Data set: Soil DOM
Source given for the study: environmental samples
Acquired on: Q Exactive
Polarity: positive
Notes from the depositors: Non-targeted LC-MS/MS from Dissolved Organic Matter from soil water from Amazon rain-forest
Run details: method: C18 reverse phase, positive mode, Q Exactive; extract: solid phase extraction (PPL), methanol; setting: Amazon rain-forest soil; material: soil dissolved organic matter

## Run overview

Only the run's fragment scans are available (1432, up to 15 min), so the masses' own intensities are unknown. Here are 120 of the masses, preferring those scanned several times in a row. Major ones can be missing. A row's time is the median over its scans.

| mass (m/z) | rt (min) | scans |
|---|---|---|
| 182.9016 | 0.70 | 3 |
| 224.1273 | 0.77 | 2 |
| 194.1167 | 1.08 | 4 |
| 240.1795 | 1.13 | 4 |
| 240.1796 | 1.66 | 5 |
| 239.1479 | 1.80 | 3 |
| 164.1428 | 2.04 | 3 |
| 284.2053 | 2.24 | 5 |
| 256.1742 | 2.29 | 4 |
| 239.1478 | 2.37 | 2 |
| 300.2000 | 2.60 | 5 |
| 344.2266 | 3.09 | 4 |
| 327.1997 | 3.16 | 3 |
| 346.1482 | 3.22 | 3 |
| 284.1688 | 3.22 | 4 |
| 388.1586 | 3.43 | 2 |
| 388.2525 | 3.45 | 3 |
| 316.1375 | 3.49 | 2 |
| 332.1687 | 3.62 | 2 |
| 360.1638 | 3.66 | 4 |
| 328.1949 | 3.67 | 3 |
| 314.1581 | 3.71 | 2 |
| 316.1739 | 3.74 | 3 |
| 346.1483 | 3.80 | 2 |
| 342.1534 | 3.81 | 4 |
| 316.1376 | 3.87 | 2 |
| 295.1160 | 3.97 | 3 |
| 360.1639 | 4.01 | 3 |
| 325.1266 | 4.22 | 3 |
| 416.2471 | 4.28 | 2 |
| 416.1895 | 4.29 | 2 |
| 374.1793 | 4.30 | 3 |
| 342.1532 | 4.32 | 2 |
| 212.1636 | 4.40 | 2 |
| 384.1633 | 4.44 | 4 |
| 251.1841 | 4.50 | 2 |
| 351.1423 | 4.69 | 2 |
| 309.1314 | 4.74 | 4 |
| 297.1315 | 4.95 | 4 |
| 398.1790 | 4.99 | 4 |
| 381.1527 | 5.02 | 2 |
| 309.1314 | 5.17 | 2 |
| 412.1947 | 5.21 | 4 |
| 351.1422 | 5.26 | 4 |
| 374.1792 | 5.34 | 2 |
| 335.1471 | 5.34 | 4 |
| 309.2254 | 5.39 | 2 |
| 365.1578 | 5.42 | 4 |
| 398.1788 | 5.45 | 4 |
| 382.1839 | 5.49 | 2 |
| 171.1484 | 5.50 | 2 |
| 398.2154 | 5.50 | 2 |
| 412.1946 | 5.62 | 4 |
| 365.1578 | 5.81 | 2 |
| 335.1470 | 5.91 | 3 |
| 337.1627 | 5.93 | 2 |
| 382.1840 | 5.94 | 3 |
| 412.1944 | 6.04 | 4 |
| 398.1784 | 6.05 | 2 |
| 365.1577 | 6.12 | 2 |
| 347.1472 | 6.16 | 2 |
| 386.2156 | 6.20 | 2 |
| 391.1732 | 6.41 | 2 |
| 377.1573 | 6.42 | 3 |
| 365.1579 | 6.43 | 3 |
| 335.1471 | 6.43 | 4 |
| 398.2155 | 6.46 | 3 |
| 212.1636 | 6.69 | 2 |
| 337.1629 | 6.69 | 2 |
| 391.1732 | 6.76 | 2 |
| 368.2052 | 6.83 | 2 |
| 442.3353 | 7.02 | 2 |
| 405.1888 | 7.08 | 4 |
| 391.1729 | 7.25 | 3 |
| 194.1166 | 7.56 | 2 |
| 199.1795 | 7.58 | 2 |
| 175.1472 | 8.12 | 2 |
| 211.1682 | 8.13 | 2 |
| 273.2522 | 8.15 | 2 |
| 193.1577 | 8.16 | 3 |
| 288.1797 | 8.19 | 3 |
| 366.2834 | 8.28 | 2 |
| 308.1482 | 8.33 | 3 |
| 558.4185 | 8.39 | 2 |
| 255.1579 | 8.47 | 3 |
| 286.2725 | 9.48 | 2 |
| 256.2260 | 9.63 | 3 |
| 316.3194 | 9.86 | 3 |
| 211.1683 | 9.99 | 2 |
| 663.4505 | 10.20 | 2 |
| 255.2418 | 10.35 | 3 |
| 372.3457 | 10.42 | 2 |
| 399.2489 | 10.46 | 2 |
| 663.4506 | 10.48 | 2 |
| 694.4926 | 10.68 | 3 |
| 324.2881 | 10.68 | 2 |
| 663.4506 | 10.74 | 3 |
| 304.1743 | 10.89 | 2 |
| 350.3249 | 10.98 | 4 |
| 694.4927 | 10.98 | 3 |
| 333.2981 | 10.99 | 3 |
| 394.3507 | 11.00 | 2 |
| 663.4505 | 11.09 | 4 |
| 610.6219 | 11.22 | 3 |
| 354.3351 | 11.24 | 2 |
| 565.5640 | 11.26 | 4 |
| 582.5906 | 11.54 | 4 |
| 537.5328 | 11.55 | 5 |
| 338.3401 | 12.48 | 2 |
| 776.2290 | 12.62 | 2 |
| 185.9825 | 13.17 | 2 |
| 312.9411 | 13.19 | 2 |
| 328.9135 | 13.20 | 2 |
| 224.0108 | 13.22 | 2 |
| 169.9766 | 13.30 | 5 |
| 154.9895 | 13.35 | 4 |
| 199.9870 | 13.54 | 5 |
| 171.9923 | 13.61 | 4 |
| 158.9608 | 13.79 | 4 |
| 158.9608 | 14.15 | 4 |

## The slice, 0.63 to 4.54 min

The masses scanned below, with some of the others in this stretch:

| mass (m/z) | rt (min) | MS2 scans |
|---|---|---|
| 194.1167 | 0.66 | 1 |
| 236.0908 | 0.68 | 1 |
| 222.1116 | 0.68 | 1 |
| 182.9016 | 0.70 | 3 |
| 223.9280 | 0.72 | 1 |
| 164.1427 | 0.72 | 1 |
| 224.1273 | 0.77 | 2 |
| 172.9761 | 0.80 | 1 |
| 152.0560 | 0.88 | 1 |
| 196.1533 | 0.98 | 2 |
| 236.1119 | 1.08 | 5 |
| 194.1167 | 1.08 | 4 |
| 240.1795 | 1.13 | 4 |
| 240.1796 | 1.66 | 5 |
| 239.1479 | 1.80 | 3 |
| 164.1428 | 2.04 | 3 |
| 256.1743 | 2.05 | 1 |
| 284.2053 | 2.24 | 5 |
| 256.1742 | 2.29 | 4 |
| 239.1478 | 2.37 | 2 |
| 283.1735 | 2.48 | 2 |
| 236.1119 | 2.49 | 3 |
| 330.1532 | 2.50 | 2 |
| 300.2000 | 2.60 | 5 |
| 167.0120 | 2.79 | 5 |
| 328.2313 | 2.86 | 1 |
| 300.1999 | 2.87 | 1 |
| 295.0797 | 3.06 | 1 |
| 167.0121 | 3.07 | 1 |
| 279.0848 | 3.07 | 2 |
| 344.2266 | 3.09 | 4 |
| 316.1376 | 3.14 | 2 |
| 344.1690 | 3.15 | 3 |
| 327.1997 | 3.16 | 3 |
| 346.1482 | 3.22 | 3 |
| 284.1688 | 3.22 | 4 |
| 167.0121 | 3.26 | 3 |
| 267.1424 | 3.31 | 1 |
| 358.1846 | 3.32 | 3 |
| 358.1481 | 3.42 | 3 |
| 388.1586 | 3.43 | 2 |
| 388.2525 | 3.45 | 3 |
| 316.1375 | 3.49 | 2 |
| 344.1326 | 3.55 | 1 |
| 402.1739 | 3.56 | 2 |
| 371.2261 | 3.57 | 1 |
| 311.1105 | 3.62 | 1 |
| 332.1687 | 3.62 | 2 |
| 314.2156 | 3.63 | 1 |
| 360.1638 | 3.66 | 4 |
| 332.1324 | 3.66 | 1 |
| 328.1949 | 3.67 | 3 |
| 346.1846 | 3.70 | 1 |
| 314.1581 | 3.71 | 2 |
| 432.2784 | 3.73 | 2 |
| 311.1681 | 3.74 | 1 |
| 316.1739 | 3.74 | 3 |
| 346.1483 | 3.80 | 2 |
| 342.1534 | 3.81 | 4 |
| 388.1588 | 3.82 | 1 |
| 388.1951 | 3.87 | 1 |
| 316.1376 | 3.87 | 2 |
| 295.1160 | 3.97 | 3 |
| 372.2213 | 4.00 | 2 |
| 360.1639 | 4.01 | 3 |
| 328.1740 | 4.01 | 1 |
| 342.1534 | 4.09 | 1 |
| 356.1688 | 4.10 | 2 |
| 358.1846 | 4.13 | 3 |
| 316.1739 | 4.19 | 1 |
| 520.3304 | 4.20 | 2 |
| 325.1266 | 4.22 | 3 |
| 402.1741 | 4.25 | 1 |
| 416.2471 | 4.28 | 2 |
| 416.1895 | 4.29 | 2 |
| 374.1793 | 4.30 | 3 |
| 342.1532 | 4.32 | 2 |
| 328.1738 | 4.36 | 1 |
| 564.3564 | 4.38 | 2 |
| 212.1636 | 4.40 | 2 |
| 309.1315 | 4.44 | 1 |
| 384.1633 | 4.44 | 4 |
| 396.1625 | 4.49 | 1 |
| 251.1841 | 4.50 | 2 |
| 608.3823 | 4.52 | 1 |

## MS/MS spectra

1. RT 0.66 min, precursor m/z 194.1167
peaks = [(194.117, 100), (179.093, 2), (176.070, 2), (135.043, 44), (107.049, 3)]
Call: Ion formula C11H16NO2+; adduct and structure open.
Peaks: 194.117 C11H16NO2+ precursor; 135.043 C8H7O2+ (loss of C3H9N); 107.049 C7H7O+ (loss of C4H9NO)

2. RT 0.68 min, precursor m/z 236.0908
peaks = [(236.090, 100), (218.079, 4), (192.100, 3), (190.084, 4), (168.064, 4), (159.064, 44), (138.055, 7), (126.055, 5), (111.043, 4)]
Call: Ion formula C12H14NO4+; adduct and structure open.
Peaks: 236.090 C12H14NO4+ precursor; 218.079 C12H12NO3+ (loss of H2O); 190.084 C11H12NO2+ (loss of CH2O2); 168.064 C8H10NO3+ (loss of C4H4O); 159.064 C7H11O4+ (loss of C5H3N); 138.055 C7H8NO2+ (loss of C5H6O2); 126.055 C6H8NO2+ (loss of C6H6O2); 111.043 C6H7O2+ (loss of C6H7NO2)

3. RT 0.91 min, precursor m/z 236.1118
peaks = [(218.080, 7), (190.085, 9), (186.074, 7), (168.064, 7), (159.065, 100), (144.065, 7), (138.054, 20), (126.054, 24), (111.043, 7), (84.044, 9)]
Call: Likely formula C9H17NO6 ([M+H]+, ion C9H18NO6+).
Peaks: 186.074 C8H12NO4+; 168.064 C8H10NO3+; 159.065 C7H11O4+ (loss of C2H7NO2); 144.065 C6H10NO3+ (loss of C3H8O3); 138.054 C7H8NO2+; 126.054 C6H8NO2+; 111.043 C6H7O2+; 84.044 C4H6NO+ (loss of C5H12O5)

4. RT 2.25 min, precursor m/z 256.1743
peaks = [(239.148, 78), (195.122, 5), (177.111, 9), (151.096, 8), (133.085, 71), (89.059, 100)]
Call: Formula C10H22O6, ion [M+NH4]+. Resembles pentaethylene glycol (OCCOCCOCCOCCOCCO) but not peak for peak; possibly an isomer.
Peaks: 239.148 C10H23O6+ (loss of NH3); 177.111 C8H17O4+; 133.085 C6H13O3+; 89.059 C4H9O2+

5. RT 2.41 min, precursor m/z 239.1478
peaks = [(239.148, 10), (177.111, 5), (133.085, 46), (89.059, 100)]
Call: Elutes with scan 4, and together they fit one molecule, C10H22O6, as [M+NH4]+ there and [M+H]+ here. So this ion is probably C10H23O6+.
Peaks: 239.148 C10H23O6+ precursor; 177.111 C8H17O4+ (loss of C2H6O2); 133.085 C6H13O3+ (loss of C4H10O3); 89.059 C4H9O2+ (loss of C6H14O4)

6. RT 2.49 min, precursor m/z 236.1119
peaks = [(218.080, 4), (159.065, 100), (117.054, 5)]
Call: triacetin, CC(=O)OCC(COC(C)=O)OC(C)=O; C9H14O6, [M+NH4]+. No standard was run.
Ranked candidates for C9H14O6 [M+NH4]+: triacetin, CC(=O)OCC(COC(C)=O)OC(C)=O 91%; something else 9%
Peaks: 159.065 C7H11O4+ (loss of C2H7NO2); 117.054 C5H9O3+ (loss of C4H9NO3)

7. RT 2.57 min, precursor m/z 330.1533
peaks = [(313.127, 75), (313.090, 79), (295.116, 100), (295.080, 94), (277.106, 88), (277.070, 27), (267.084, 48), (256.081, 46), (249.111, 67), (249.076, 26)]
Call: Ion formula C15H24NO7+; adduct and structure open.
Peaks: 313.127 C15H21O7+ (loss of NH3); 295.116 C15H19O6+ (loss of H2O + NH3); 277.106 C15H17O5+ (loss of 2 H2O + NH3); 256.081 C11H14NO6+ (loss of C4H10O); 249.111 C14H17O4+

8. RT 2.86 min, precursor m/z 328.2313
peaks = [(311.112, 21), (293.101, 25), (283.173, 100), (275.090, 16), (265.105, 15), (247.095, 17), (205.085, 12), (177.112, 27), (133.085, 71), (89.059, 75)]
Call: Likely formula C14H30O7 ([M+NH4]+, ion C14H34NO7+). Likely class: Organooxygen compounds.
Peaks: 283.173 C12H27O7+ (loss of C2H7N); 177.112 C8H17O4+; 133.085 C6H13O3+; 89.059 C4H9O2+

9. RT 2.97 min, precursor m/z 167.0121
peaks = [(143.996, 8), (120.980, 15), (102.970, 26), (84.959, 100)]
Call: Reads as inorganic or metal-containing ion.

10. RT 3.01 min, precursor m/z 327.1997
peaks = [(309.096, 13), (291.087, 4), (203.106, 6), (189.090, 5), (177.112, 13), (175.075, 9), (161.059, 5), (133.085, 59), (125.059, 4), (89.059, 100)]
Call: [M+H]+ of C14H30O8; a weak lead is heptaethylene glycol, OCCOCCOCCOCCOCCOCCOCCO or something close to it.
Ranked candidates for C14H30O8 [M+H]+: heptaethylene glycol, OCCOCCOCCOCCOCCOCCOCCO 13%; something else 87%
Peaks: 177.112 C8H17O4+ (loss of C6H14O4); 175.075 C11H11O2+; 161.059 C10H9O2+; 133.085 C6H13O3+ (loss of C8H18O5); 125.059 C7H9O2+; 89.059 C4H9O2+

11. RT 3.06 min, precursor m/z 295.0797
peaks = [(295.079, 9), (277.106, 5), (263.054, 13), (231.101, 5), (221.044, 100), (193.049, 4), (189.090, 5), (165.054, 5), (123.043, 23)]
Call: Ion formula C14H15O7+; adduct and structure open.
Peaks: 295.079 C14H15O7+ precursor; 263.054 C13H11O6+ (loss of CH4O); 221.044 C11H9O5+ (loss of C3H6O2); 193.049 C10H9O4+ (loss of C4H6O3); 189.090 C12H13O2+ (loss of C2H2O5); 165.054 C9H9O3+ (loss of C5H6O4); 123.043 C7H7O2+ (loss of C7H8O5)

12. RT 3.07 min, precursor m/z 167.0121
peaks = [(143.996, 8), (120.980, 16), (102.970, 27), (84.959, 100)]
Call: Reads as inorganic or metal-containing ion.

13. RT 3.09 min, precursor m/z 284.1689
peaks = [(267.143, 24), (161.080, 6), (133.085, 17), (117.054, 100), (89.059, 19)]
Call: Tentatively COC(=O)COCCOCCOCCOCCO (C11H22O7, [M+NH4]+).
Ranked candidates for C11H22O7 [M+NH4]+: COC(=O)COCCOCCOCCOCCO 69%; something else 31%
Peaks: 267.143 C11H23O7+ (loss of NH3); 133.085 C6H13O3+ (loss of C5H13NO4); 117.054 C5H9O3+; 89.059 C4H9O2+ (loss of C7H17NO5)

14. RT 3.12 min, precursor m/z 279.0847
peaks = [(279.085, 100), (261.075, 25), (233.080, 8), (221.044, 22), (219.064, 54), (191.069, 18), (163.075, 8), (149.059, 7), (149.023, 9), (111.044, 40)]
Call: Ion formula C14H15O6+; adduct and structure open.
Peaks: 279.085 C14H15O6+ precursor; 261.075 C14H13O5+ (loss of H2O); 233.080 C13H13O4+ (loss of CH2O2); 221.044 C11H9O5+ (loss of C3H6O); 219.064 C12H11O4+ (loss of C2H4O2); 191.069 C11H11O3+ (loss of C3H4O3); 163.075 C10H11O2+ (loss of C4H4O4); 149.059 C9H9O2+ (loss of C5H6O4); 149.023 C8H5O3+ (loss of C6H10O3); 111.044 C6H7O2+ (loss of C8H8O4)

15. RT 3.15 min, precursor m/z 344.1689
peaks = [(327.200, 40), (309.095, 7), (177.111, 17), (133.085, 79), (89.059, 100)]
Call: Likely formula C16H22O7 ([M+NH4]+, ion C16H26NO7+).
Peaks: 177.111 C8H17O4+ (loss of C8H9NO3); 133.085 C6H13O3+; 89.059 C4H9O2+

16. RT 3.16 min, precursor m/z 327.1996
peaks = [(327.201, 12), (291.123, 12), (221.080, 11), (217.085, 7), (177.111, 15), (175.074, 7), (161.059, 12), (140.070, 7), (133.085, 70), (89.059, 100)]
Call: [M+H]+ of C14H30O8; a weak lead is heptaethylene glycol, OCCOCCOCCOCCOCCOCCOCCO or something close to it.
Ranked candidates for C14H30O8 [M+H]+: heptaethylene glycol, OCCOCCOCCOCCOCCOCCOCCO 13%; something else 87%
Peaks: 327.201 C14H31O8+ precursor; 177.111 C8H17O4+ (loss of C6H14O4); 175.074 C11H11O2+; 161.059 C10H9O2+; 133.085 C6H13O3+ (loss of C8H18O5); 89.059 C4H9O2+

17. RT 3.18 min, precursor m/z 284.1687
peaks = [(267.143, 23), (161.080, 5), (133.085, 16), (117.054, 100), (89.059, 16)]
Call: Tentatively COC(=O)COCCOCCOCCOCCO (C11H22O7, [M+NH4]+).
Ranked candidates for C11H22O7 [M+NH4]+: COC(=O)COCCOCCOCCOCCO 69%; something else 31%
Peaks: 267.143 C11H23O7+ (loss of NH3); 133.085 C6H13O3+ (loss of C5H13NO4); 117.054 C5H9O3+; 89.059 C4H9O2+ (loss of C7H17NO5)

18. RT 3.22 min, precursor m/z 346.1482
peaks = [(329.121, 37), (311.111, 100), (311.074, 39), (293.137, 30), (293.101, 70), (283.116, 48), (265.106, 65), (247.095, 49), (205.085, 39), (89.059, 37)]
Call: Likely formula C15H20O8 ([M+NH4]+, ion C15H24NO8+).
Peaks: 329.121 C15H21O8+ (loss of NH3); 311.111 C15H19O7+ (loss of H2O + NH3); 293.101 C15H17O6+ (loss of 2 H2O + NH3); 283.116 C14H19O6+ (loss of CH5NO2); 265.106 C14H17O5+; 247.095 C14H15O4+; 205.085 C12H13O3+; 89.059 C4H9O2+

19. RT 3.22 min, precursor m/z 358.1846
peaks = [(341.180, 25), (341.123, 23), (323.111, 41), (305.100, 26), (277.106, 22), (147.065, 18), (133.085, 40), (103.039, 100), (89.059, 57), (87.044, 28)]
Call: Likely formula C17H24O7 ([M+NH4]+, ion C17H28NO7+).
Peaks: 277.106 C15H17O5+; 147.065 C6H11O4+; 133.085 C6H13O3+; 103.039 C4H7O3+; 89.059 C4H9O2+; 87.044 C4H7O2+

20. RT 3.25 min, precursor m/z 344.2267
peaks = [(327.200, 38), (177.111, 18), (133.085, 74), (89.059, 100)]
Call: This mass peaks at the same time as that of scan 10, and the two masses fit one molecule, C14H30O8, as [M+H]+ there and [M+NH4]+ here. heptaethylene glycol, OCCOCCOCCOCCOCCOCCOCCO; C14H30O8, [M+NH4]+. No standard was run.
Ranked candidates for C14H30O8 [M+NH4]+: heptaethylene glycol, OCCOCCOCCOCCOCCOCCOCCO 96%; something else 4%
Peaks: 327.200 C14H31O8+ (loss of NH3); 177.111 C8H17O4+; 133.085 C6H13O3+; 89.059 C4H9O2+

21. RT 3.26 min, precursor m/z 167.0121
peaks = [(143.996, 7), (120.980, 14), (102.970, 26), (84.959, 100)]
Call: Reads as inorganic or metal-containing ion.

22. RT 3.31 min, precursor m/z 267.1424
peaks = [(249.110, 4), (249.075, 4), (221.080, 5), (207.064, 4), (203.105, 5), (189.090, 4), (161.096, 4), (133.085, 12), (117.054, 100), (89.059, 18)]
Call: Likely formula C11H22O7 ([M+H]+, ion C11H23O7+).
Ranked candidates for C11H22O7 [M+H]+: COC(=O)COCCOCCOCCOCCO 22%; something else 78%
Peaks: 133.085 C6H13O3+ (loss of C5H10O4); 117.054 C5H9O3+ (loss of C6H14O4); 89.059 C4H9O2+ (loss of C7H14O5)

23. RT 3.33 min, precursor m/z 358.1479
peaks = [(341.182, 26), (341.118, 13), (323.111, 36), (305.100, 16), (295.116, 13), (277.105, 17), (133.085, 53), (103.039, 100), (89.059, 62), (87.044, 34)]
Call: Likely formula C16H20O8 ([M+NH4]+, ion C16H24NO8+).
Peaks: 323.111 C16H19O7+ (loss of H2O + NH3); 305.100 C16H17O6+ (loss of 2 H2O + NH3); 295.116 C15H19O6+ (loss of CH5NO2); 277.105 C15H17O5+; 133.085 C6H13O3+; 103.039 C4H7O3+; 89.059 C4H9O2+; 87.044 C4H7O2+

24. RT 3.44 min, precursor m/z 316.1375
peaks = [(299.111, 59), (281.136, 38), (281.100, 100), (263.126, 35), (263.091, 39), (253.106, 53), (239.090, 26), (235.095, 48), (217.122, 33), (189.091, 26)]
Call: Likely formula C14H18O7 ([M+NH4]+, ion C14H22NO7+).
Peaks: 299.111 C14H19O7+ (loss of NH3); 281.100 C14H17O6+ (loss of H2O + NH3); 263.091 C14H15O5+ (loss of 2 H2O + NH3); 253.106 C13H17O5+ (loss of CH5NO2); 239.090 C12H15O5+ (loss of C2H7NO2); 235.095 C13H15O4+; 189.091 C12H13O2+

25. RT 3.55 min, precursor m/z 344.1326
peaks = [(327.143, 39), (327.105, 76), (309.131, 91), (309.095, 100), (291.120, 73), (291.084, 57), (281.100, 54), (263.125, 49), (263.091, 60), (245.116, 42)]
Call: Likely formula C15H18O8 ([M+NH4]+, ion C15H22NO8+).
Peaks: 327.105 C15H19O8+ (loss of NH3); 309.095 C15H17O7+ (loss of H2O + NH3); 291.084 C15H15O6+ (loss of 2 H2O + NH3); 281.100 C14H17O6+ (loss of CH5NO2); 263.091 C14H15O5+

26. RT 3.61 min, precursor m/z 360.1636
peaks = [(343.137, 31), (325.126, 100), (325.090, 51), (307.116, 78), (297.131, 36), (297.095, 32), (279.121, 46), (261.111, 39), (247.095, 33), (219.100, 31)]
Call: Likely formula C16H22O8 ([M+NH4]+, ion C16H26NO8+).
Peaks: 343.137 C16H23O8+ (loss of NH3); 325.126 C16H21O7+ (loss of H2O + NH3); 307.116 C16H19O6+ (loss of 2 H2O + NH3); 297.131 C15H21O6+ (loss of CH5NO2); 297.095 C14H17O7+; 279.121 C15H19O5+; 261.111 C15H17O4+; 247.095 C14H15O4+; 219.100 C13H15O3+

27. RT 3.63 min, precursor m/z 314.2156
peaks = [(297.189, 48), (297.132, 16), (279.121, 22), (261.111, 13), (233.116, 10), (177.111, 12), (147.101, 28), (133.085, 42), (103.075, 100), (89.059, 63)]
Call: Likely formula C13H28O7 ([M+NH4]+, ion C13H32NO7+).
Ranked candidates for C13H28O7 [M+NH4]+: hexaethylene glycol monomethyl ether, COCCOCCOCCOCCOCCOCCO 46%; something else 54%
Peaks: 297.189 C13H29O7+ (loss of NH3); 147.101 C7H15O3+; 133.085 C6H13O3+; 103.075 C5H11O2+; 89.059 C4H9O2+

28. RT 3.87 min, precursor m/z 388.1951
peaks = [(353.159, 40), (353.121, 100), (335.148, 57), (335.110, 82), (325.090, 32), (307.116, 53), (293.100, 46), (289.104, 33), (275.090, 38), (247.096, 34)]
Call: Precursor loses H2O + NH3 to 353.159. No formula scored well. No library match.

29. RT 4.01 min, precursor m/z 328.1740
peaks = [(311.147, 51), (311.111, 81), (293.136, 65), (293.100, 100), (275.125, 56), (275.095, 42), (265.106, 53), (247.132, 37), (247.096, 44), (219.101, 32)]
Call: Likely formula C16H22O6 ([M+NH4]+, ion C16H26NO6+).
Peaks: 311.147 C16H23O6+ (loss of NH3); 293.136 C16H21O5+ (loss of H2O + NH3); 265.106 C14H17O5+; 247.132 C15H19O3+; 247.096 C14H15O4+; 219.101 C13H15O3+

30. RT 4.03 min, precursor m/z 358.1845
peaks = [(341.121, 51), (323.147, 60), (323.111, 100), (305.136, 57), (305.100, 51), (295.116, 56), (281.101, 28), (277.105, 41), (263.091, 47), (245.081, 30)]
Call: Likely formula C17H24O7 ([M+NH4]+, ion C17H28NO7+).
Peaks: 323.147 C17H23O6+ (loss of H2O + NH3); 305.136 C17H21O5+ (loss of 2 H2O + NH3); 295.116 C15H19O6+; 281.101 C14H17O6+; 277.105 C15H17O5+; 263.091 C14H15O5+; 245.081 C14H13O4+

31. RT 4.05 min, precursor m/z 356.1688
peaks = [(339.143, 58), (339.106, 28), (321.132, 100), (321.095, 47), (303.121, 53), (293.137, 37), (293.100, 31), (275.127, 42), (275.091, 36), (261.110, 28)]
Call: Reads as calcium adduct ion (CaC13H32O8+).

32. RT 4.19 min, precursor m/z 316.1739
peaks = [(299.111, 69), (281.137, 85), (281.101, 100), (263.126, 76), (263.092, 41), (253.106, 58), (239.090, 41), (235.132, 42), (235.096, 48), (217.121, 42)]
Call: Likely formula C15H22O6 ([M+NH4]+, ion C15H26NO6+).
Peaks: 281.137 C15H21O5+ (loss of H2O + NH3); 263.126 C15H19O4+ (loss of 2 H2O + NH3); 253.106 C13H17O5+; 239.090 C12H15O5+; 235.132 C14H19O3+; 235.096 C13H15O4+; 217.121 C14H17O2+

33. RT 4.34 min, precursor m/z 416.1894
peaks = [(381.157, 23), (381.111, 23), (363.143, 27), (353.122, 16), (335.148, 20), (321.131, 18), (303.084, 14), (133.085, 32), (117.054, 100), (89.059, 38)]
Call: Likely formula C19H26O9 ([M+NH4]+, ion C19H30NO9+).
Peaks: 363.143 C19H23O7+ (loss of 2 H2O + NH3); 353.122 C17H21O8+; 335.148 C18H23O6+; 321.131 C17H21O6+; 303.084 C16H15O6+; 133.085 C6H13O3+; 117.054 C5H9O3+; 89.059 C4H9O2+

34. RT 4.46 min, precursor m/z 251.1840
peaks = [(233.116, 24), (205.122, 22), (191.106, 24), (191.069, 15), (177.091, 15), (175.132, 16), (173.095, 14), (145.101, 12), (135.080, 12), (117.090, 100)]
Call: Likely formula C12H26O5 ([M+H]+, ion C12H27O5+).

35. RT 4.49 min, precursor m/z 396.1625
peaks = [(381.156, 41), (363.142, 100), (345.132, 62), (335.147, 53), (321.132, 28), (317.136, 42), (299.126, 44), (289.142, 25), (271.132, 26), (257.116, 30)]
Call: Ion formula probably C19H26NO8+.
Peaks: 335.147 C18H23O6+ (loss of CH3NO2); 321.132 C17H21O6+ (loss of C2H5NO2); 317.136 C18H21O5+ (loss of CH5NO3); 299.126 C18H19O4+; 289.142 C17H21O4+ (loss of C2H5NO4); 271.132 C17H19O3+ (loss of C2H7NO5); 257.116 C16H17O3+ (loss of C3H9NO5)

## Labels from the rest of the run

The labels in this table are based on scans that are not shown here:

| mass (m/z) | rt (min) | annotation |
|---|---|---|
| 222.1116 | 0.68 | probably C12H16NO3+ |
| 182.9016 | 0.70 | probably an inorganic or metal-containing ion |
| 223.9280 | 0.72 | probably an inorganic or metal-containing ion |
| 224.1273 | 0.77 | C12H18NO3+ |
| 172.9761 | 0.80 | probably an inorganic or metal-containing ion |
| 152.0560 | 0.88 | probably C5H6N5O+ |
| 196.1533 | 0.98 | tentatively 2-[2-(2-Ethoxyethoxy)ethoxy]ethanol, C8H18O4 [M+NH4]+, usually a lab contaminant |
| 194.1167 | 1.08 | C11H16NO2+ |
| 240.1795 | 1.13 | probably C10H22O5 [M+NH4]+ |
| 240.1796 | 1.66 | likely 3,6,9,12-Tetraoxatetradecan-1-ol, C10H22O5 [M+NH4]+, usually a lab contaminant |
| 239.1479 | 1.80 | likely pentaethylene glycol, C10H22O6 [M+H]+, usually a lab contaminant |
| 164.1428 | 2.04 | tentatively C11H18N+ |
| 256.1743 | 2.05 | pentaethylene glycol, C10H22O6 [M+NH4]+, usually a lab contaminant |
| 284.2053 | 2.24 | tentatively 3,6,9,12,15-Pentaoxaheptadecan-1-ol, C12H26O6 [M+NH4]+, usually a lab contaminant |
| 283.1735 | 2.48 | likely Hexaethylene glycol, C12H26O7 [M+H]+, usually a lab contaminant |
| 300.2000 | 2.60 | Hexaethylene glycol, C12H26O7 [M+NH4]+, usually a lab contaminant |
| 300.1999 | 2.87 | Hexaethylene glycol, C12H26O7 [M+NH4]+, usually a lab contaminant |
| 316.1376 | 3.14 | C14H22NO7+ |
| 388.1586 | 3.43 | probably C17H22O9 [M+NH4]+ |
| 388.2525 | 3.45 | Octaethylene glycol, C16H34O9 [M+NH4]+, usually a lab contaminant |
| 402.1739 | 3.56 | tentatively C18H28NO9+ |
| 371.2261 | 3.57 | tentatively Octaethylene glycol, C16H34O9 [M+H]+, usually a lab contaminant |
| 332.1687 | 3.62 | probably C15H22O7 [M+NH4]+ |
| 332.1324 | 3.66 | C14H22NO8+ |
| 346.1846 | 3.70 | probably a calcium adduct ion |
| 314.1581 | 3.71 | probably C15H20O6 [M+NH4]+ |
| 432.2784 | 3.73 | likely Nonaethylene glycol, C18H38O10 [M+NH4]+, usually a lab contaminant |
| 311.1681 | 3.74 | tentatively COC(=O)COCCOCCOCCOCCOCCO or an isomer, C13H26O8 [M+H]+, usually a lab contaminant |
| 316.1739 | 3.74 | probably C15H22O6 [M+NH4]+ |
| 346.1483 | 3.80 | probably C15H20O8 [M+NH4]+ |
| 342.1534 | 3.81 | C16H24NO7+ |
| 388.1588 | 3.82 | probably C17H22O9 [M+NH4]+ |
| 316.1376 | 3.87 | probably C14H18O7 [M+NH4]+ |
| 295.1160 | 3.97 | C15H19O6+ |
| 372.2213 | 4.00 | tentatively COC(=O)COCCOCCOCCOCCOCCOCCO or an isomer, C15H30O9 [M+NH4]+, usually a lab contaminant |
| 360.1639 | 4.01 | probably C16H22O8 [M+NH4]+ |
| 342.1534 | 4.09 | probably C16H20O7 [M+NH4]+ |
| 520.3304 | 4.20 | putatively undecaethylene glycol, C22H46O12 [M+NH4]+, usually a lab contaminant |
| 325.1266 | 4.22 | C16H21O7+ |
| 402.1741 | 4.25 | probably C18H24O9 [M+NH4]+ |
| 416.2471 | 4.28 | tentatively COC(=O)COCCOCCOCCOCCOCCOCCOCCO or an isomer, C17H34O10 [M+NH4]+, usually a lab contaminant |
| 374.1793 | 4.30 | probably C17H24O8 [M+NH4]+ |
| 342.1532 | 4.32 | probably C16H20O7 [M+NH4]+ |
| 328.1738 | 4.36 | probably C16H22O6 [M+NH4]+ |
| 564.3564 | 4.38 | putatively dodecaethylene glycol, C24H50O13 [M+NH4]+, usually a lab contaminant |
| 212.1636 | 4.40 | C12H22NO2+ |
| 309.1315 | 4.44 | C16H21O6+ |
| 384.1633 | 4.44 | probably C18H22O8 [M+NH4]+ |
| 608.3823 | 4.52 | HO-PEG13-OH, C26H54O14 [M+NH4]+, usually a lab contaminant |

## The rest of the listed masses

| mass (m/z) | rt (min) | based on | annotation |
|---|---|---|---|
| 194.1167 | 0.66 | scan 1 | C11H16NO2+ |
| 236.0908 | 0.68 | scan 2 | C12H14NO4+ |
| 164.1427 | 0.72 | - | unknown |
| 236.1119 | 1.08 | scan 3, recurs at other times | probably C9H17NO6 [M+H]+ (perhaps background, or a peak's tail) |
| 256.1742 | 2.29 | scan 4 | tentatively pentaethylene glycol or an isomer, C10H22O6 [M+NH4]+, usually a lab contaminant |
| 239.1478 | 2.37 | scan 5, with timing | probably [M+H]+ of the molecule that gives 256.1742 (tentatively pentaethylene glycol or an isomer), usually a lab contaminant |
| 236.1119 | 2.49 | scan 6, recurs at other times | triacetin, C9H14O6 [M+NH4]+ (perhaps background, or a peak's tail) |
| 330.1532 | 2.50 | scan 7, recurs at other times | C15H24NO7+ (perhaps background, or a peak's tail) |
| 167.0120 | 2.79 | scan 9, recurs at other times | probably an inorganic or metal-containing ion (perhaps background, or a peak's tail) |
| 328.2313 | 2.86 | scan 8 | probably C14H30O7 [M+NH4]+ |
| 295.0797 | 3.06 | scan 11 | C14H15O7+ |
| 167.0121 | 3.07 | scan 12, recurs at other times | probably an inorganic or metal-containing ion (perhaps background, or a peak's tail) |
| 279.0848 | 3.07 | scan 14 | C14H15O6+ |
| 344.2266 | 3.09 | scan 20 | heptaethylene glycol, C14H30O8 [M+NH4]+, usually a lab contaminant |
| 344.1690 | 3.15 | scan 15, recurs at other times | probably C16H22O7 [M+NH4]+ (perhaps background, or a peak's tail) |
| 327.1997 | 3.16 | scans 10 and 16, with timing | probably [M+H]+ of the molecule that gives 344.2266 (heptaethylene glycol), usually a lab contaminant |
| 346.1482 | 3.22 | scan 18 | probably C15H20O8 [M+NH4]+ |
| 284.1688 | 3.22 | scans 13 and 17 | tentatively COC(=O)COCCOCCOCCOCCO, C11H22O7 [M+NH4]+, usually a lab contaminant |
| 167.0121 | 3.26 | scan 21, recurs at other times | probably an inorganic or metal-containing ion (perhaps background, or a peak's tail) |
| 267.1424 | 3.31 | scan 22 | probably C11H22O7 [M+H]+ |
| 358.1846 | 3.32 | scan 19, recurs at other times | probably C17H24O7 [M+NH4]+ (perhaps background, or a peak's tail) |
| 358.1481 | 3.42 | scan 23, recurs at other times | probably C16H20O8 [M+NH4]+ (perhaps background, or a peak's tail) |
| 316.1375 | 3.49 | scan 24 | probably C14H18O7 [M+NH4]+ |
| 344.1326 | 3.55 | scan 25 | probably C15H18O8 [M+NH4]+ |
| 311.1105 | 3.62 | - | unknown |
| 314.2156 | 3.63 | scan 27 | probably C13H28O7 [M+NH4]+ |
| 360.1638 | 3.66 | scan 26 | probably C16H22O8 [M+NH4]+ |
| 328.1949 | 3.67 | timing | probably [M+NH4]+ of the molecule that gives 311.1681 (tentatively COC(=O)COCCOCCOCCOCCOCCO or an isomer), usually a lab contaminant |
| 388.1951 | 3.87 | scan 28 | unknown |
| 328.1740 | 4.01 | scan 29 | probably C16H22O6 [M+NH4]+ |
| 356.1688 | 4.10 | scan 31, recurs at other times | probably a calcium adduct ion (perhaps background, or a peak's tail) |
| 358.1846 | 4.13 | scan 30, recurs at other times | probably C17H24O7 [M+NH4]+ (perhaps background, or a peak's tail) |
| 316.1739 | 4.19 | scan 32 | probably C15H22O6 [M+NH4]+ |
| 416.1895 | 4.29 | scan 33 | probably C19H26O9 [M+NH4]+ |
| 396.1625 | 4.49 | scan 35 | tentatively C19H26NO8+ |
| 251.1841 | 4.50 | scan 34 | probably C12H26O5 [M+H]+ |

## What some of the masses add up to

- At 2.29 min, 2 masses probably come from one molecule, tentatively pentaethylene glycol or an isomer (C10H22O6), usually a lab contaminant: 256.1742 [M+NH4]+ and 239.1478 [M+H]+.
- At 3.09 min, 2 masses probably come from one molecule, heptaethylene glycol (C14H30O8), usually a lab contaminant: 344.2266 [M+NH4]+ and 327.1997 [M+H]+.
- At 3.74 min, 2 masses probably come from one molecule, tentatively COC(=O)COCCOCCOCCOCCOCCO or an isomer (C13H26O8), usually a lab contaminant: 311.1681 [M+H]+ and 328.1949 [M+NH4]+.